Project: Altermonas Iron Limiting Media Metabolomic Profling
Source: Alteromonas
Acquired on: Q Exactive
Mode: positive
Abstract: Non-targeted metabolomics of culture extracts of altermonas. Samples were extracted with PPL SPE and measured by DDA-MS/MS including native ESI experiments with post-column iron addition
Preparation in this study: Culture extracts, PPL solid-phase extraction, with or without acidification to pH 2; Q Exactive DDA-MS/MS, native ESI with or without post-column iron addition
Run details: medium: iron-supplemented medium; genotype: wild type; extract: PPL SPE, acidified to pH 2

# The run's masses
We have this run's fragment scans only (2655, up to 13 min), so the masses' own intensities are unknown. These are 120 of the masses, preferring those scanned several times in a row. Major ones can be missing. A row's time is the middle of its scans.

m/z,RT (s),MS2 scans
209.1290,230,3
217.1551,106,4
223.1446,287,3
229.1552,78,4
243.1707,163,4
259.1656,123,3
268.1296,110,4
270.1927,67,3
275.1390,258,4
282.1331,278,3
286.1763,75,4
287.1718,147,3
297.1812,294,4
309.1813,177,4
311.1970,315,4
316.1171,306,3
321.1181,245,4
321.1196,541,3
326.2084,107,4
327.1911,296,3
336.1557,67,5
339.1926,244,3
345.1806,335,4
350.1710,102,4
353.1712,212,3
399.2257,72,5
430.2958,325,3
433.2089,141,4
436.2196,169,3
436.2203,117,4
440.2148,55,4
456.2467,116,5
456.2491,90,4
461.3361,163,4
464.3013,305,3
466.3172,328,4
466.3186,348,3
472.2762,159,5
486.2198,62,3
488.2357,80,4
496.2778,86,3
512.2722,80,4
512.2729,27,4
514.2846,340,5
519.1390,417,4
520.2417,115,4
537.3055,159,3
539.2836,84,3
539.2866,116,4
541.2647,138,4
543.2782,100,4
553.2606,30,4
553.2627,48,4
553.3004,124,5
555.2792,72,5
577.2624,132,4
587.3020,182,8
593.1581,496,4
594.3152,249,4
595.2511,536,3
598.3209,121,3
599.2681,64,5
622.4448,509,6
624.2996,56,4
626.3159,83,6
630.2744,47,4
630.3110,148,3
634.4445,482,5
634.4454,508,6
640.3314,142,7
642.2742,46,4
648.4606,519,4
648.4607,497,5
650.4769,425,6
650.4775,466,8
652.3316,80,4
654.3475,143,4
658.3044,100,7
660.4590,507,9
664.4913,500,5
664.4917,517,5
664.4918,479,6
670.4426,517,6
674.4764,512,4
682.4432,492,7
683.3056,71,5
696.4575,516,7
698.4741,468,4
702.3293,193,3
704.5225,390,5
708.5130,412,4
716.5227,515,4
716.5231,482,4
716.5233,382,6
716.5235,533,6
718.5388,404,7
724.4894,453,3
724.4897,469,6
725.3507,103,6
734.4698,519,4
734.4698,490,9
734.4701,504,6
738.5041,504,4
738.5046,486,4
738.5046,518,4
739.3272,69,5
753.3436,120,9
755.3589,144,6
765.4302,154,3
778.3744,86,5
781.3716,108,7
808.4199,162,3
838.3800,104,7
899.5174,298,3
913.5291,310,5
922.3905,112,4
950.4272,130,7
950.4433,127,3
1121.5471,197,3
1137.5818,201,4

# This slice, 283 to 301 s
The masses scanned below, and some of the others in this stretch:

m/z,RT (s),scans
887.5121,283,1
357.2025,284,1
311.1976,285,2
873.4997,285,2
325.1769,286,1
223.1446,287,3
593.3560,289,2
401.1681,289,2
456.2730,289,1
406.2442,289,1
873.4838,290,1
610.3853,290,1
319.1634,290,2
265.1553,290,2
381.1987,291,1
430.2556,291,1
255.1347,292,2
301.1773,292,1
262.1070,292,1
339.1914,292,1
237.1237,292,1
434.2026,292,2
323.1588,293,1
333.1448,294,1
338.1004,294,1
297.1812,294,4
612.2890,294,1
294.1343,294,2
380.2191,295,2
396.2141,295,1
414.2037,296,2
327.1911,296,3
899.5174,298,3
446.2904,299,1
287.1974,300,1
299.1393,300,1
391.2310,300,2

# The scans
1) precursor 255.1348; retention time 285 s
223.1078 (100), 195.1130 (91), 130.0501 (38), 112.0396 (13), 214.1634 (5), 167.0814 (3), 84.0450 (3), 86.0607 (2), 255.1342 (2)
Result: Best ion formula, uncertain: C12H19N2O4+. Estimated probability 0.51.
Peak formulas, by exact mass: 112.0396 C5H6NO2+; 130.0501 C5H8NO3+; 195.1130 C10H15N2O2+; 223.1078 C11H15N2O3+; 255.1342 C12H19N2O4+ precursor

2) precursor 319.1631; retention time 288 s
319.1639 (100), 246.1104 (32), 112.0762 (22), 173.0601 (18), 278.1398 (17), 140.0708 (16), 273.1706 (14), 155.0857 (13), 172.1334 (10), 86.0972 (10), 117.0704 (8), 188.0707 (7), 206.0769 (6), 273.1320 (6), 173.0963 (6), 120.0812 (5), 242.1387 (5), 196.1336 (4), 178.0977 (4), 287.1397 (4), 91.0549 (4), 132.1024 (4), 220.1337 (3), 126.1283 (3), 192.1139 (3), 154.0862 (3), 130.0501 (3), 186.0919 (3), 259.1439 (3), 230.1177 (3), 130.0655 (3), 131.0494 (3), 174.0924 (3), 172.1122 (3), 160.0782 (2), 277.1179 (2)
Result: Ion formula C15H24N2NaO4+; adduct and structure open. This ion alone may not settle the call. Estimated probability 0.93.
Peak formulas, by exact mass: 86.0972 C5H12N+; 91.0549 C7H7+; 112.0762 C6H10NO+; 117.0704 C9H9+; 120.0812 C8H10N+; 126.1283 C8H16N+; 130.0501 C5H8NO3+; 130.0655 C9H8N+; 131.0494 C9H7O+; 132.1024 C6H14NO2+; 140.0708 C7H10NO2+; 154.0862 C8H12NO2+; 155.0857 C12H11+; 172.1122 C12H14N+; 172.1334 C9H18NO2+; 173.0601 C11H9O2+; 173.0963 C12H13O+; 174.0924 C11H12NO+; 186.0919 C12H12NO+; 196.1336 C11H18NO2+; 220.1337 C13H18NO2+; 230.1177 C14H16NO2+; 242.1387 C12H20NO4+; 246.1104 C12H17NNaO3+; 259.1439 C15H19N2O2+; 278.1398 C15H20NO4+; 319.1639 C15H24N2NaO4+ precursor

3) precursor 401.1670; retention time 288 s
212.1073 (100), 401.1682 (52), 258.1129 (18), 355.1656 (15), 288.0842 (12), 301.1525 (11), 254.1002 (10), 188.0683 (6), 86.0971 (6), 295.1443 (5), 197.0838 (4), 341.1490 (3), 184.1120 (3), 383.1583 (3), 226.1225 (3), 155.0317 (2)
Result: Best ion formula, uncertain: C19H26N2NaO6+. This ion alone may not settle the call. Estimated probability 0.62.
Peak formulas, by exact mass: 86.0971 C5H12N+; 188.0683 C9H11NNaO2+; 212.1073 C14H14NO+; 254.1002 C10H17NNaO5+; 258.1129 C15H16NO3+; 288.0842 C13H15NNaO5+; 295.1443 C18H19N2O2+; 301.1525 C15H22N2NaO3+; 401.1682 C19H26N2NaO6+ precursor

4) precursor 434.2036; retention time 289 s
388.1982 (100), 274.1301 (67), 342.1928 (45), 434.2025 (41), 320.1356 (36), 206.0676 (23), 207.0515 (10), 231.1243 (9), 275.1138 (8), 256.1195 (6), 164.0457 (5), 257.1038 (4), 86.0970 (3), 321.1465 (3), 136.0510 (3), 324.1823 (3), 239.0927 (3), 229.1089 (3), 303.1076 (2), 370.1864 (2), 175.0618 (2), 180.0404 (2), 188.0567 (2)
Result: Mass differences fit CH2O2 to 388.1982. No confident formula. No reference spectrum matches.

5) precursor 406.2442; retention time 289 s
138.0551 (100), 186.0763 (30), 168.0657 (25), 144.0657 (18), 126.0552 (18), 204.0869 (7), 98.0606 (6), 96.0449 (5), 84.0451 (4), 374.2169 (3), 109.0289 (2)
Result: Ion C19H36NO8+, likely [M+H]+ of C19H35NO8; structure open. Estimated probability 0.99.
Peak formulas, by exact mass: 96.0449 C5H6NO+; 98.0606 C5H8NO+; 126.0552 C6H8NO2+; 138.0551 C7H8NO2+; 144.0657 C6H10NO3+; 168.0657 C8H10NO3+; 186.0763 C8H12NO4+; 204.0869 C8H14NO5+

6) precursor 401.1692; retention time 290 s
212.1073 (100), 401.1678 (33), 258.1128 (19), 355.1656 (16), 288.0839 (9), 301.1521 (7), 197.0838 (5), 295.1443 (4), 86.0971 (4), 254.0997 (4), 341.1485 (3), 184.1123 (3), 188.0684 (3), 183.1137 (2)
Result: Ion C19H26N2NaO6+, likely [M+Na]+ of C19H26N2O6; structure open. Estimated probability 0.82. Likely class: Carboxylic acids and derivatives. This ion alone may not settle the call.
Peak formulas, by exact mass: 212.1073 C14H14NO+; 258.1128 C15H16NO3+; 288.0839 C13H15NNaO5+; 295.1443 C18H19N2O2+; 301.1521 C15H22N2NaO3+; 401.1678 C19H26N2NaO6+ precursor

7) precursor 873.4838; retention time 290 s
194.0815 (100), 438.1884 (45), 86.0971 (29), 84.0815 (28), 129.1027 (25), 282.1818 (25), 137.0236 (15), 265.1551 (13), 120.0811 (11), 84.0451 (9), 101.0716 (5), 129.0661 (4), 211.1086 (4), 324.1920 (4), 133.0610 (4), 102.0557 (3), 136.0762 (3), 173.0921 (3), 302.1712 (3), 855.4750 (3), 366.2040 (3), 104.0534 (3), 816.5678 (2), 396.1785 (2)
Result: Low-mass fragments fit 129.1027 C6H13N2O+, 120.0811 C8H10N+, 101.0716 C4H9N2O+, 86.0971 C5H12N+, 84.0815 C5H10N+, 84.0451 C4H6NO+. No confident formula. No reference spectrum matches.

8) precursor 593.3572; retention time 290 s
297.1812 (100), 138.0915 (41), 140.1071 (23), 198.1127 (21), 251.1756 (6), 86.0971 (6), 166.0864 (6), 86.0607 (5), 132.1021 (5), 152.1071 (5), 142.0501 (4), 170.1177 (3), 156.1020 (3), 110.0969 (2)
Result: The ion at 297.1812 would be the monomer if this is a proton-bound dimer. Low-mass fragments fit 140.1071 C8H14NO+, 138.0915 C8H12NO+, 132.1021 C6H14NO2+, 86.0971 C5H12N+, 86.0607 C4H8NO+. No confident formula. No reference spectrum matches.

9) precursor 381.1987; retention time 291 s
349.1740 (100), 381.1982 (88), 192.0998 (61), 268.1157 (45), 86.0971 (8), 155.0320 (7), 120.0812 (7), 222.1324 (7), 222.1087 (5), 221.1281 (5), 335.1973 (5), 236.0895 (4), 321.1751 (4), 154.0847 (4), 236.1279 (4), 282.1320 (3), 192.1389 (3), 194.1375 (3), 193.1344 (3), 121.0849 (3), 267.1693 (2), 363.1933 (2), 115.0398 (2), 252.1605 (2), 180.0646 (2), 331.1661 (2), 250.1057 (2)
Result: Mass differences fit CH4O to 349.1740. Low-mass fragments fit 120.0812 C8H10N+, 86.0971 C5H12N+. Formula candidates: C14H29N4O8+ 0.13. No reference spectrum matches.

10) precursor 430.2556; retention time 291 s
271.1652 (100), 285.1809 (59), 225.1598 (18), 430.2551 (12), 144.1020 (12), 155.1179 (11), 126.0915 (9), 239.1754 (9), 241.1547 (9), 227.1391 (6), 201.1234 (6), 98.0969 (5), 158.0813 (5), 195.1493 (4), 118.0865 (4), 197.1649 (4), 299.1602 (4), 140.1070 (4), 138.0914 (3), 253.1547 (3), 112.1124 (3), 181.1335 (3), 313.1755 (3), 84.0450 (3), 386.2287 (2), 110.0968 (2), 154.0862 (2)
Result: Ion C20H36N3O7+, likely [M+H]+ of C20H35N3O7; structure open. Estimated probability 0.98.
Peak formulas, by exact mass: 98.0969 C6H12N+; 118.0865 C5H12NO2+; 126.0915 C7H12NO+; 144.1020 C7H14NO2+; 155.1179 C8H15N2O+; 158.0813 C7H12NO3+; 195.1493 C11H19N2O+; 201.1234 C9H17N2O3+; 225.1598 C12H21N2O2+; 227.1391 C11H19N2O3+; 239.1754 C13H23N2O2+; 241.1547 C12H21N2O3+; 271.1652 C13H23N2O4+; 285.1809 C14H25N2O4+; 430.2551 C20H36N3O7+ precursor

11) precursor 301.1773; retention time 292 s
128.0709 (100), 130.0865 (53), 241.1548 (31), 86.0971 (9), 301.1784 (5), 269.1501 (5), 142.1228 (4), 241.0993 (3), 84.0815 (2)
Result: Best ion formula, uncertain: C14H25N2O5+. Estimated probability 0.64.
Peak formulas, by exact mass: 86.0971 C5H12N+; 128.0709 C6H10NO2+; 130.0865 C6H12NO2+; 142.1228 C8H16NO+; 241.1548 C12H21N2O3+; 269.1501 C13H21N2O4+; 301.1784 C14H25N2O5+ precursor

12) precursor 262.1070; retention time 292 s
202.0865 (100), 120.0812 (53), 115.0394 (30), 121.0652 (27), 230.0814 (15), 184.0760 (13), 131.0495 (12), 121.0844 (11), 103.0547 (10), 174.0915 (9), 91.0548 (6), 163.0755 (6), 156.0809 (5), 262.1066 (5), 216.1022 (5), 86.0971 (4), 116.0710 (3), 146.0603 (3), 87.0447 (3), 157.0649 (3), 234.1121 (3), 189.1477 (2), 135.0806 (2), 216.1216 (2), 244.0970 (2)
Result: Ion formula C14H16NO4+; adduct and structure open. Estimated probability 0.96.
Peak formulas, by exact mass: 91.0548 C7H7+; 103.0547 C8H7+; 115.0394 C5H7O3+; 120.0812 C8H10N+; 121.0652 C8H9O+; 131.0495 C9H7O+; 156.0809 C11H10N+; 163.0755 C10H11O2+; 174.0915 C11H12NO+; 184.0760 C12H10NO+; 202.0865 C12H12NO2+; 216.1022 C13H14NO2+; 230.0814 C13H12NO3+; 262.1066 C14H16NO4+ precursor

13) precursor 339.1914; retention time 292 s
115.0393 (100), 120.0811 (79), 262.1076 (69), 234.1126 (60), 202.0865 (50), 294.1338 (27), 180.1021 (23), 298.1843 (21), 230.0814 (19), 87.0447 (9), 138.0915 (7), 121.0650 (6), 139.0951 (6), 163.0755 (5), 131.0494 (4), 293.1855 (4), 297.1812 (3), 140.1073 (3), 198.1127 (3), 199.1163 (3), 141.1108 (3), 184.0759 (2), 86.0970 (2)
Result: Best ion formula, uncertain: C17H27N2O5+. This scan alone may not settle the call. Estimated probability 0.83.
Peak formulas, by exact mass: 87.0447 C4H7O2+; 115.0393 C5H7O3+; 120.0811 C8H10N+; 121.0650 C8H9O+; 131.0494 C9H7O+; 138.0915 C8H12NO+; 163.0755 C10H11O2+; 180.1021 C10H14NO2+; 234.1126 C13H16NO3+; 262.1076 C14H16NO4+; 294.1338 C15H20NO5+

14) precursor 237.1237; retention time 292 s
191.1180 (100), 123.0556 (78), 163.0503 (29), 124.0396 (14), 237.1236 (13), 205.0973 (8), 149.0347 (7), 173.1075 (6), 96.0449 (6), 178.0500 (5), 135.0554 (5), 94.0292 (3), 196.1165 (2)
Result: Ion formula C12H17N2O3+; adduct and structure open. Estimated probability 1.00. Likely class: Carboxylic acids and derivatives.
Peak formulas, by exact mass: 96.0449 C5H6NO+; 123.0556 C6H7N2O+; 124.0396 C6H6NO2+; 135.0554 C7H7N2O+; 149.0347 C7H5N2O2+; 163.0503 C8H7N2O2+; 173.1075 C11H13N2+; 178.0500 C9H8NO3+; 191.1180 C11H15N2O+; 205.0973 C11H13N2O2+; 237.1236 C12H17N2O3+ precursor

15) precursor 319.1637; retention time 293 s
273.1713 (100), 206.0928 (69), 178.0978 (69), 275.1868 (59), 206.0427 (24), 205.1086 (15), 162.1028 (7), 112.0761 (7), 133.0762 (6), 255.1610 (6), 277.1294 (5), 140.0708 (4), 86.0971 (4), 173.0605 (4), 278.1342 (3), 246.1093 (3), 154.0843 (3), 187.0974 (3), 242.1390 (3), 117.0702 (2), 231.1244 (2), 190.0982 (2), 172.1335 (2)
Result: Ion formula C15H24N2NaO4+; adduct and structure open. This ion alone may not settle the call.

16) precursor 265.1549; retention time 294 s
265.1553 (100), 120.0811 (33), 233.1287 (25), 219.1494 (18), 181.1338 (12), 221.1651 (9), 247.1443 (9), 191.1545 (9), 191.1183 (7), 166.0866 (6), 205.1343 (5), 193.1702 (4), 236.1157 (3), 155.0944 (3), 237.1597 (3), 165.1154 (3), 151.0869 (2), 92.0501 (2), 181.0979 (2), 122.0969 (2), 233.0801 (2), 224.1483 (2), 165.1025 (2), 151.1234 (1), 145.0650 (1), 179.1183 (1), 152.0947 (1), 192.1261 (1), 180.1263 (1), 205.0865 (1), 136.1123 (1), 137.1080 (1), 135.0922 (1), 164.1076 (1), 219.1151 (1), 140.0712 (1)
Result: Ion C14H21N2O3+, likely [M+H]+ of C14H20N2O3; structure open. Estimated probability 0.88.
Peak formulas, by exact mass: 92.0501 C6H6N+; 120.0811 C8H10N+; 122.0969 C8H12N+; 145.0650 C10H9O+; 151.0869 C8H11N2O+; 151.1234 C9H15N2+; 165.1025 C9H13N2O+; 166.0866 C9H12NO2+; 181.0979 C9H13N2O2+; 181.1338 C10H17N2O+; 191.1183 C11H15N2O+; 191.1545 C12H19N2+; 193.1702 C12H21N2+; 205.1343 C12H17N2O+; 219.1494 C13H19N2O+; 221.1651 C13H21N2O+; 233.1287 C13H17N2O2+; 236.1157 C12H16N2O3+•; 237.1597 C13H21N2O2+; 247.1443 C14H19N2O2+; 265.1553 C14H21N2O3+ precursor

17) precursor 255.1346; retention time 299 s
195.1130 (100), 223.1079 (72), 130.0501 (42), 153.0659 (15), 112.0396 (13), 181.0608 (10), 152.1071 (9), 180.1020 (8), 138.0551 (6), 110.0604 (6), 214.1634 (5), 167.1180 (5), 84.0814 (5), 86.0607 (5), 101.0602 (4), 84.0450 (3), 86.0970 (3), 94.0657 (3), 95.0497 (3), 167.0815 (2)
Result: Best ion formula, uncertain: C12H19N2O4+. Estimated probability 0.51.
Peak formulas, by exact mass: 84.0814 C5H10N+; 86.0607 C4H8NO+; 101.0602 C5H9O2+; 110.0604 C6H8NO+; 112.0396 C5H6NO2+; 130.0501 C5H8NO3+; 138.0551 C7H8NO2+; 152.1071 C9H14NO+; 153.0659 C7H9N2O2+; 167.1180 C9H15N2O+; 180.1020 C10H14NO2+; 181.0608 C8H9N2O3+; 195.1130 C10H15N2O2+; 223.1079 C11H15N2O3+

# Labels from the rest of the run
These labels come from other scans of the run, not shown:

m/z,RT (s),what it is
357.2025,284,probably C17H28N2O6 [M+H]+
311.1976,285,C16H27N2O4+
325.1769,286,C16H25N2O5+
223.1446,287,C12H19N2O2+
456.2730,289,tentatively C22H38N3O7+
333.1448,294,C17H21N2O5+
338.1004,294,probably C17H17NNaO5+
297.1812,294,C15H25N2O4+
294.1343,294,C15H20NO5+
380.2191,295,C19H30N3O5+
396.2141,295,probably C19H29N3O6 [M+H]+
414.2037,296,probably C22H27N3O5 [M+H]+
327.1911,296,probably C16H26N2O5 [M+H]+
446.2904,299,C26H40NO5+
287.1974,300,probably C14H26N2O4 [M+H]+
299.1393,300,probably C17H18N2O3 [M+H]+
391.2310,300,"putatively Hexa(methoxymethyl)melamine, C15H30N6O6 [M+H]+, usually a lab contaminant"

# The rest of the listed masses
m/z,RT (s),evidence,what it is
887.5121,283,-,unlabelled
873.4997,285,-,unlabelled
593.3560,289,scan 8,unlabelled
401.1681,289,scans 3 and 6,probably C19H26N2O6 [M+Na]+
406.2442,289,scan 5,probably C19H35NO8 [M+H]+
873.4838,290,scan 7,unlabelled
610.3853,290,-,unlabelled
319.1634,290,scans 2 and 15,probably C15H24N2NaO4+
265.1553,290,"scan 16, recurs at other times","probably C14H20N2O3 [M+H]+ (perhaps background, or a peak's tail)"
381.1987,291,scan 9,unlabelled
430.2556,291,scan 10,probably C20H35N3O7 [M+H]+
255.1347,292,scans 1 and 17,tentatively C12H19N2O4+
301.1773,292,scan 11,tentatively C14H25N2O5+
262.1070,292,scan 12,C14H16NO4+
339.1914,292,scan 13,tentatively C17H27N2O5+
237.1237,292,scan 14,C12H17N2O3+
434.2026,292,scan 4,unlabelled
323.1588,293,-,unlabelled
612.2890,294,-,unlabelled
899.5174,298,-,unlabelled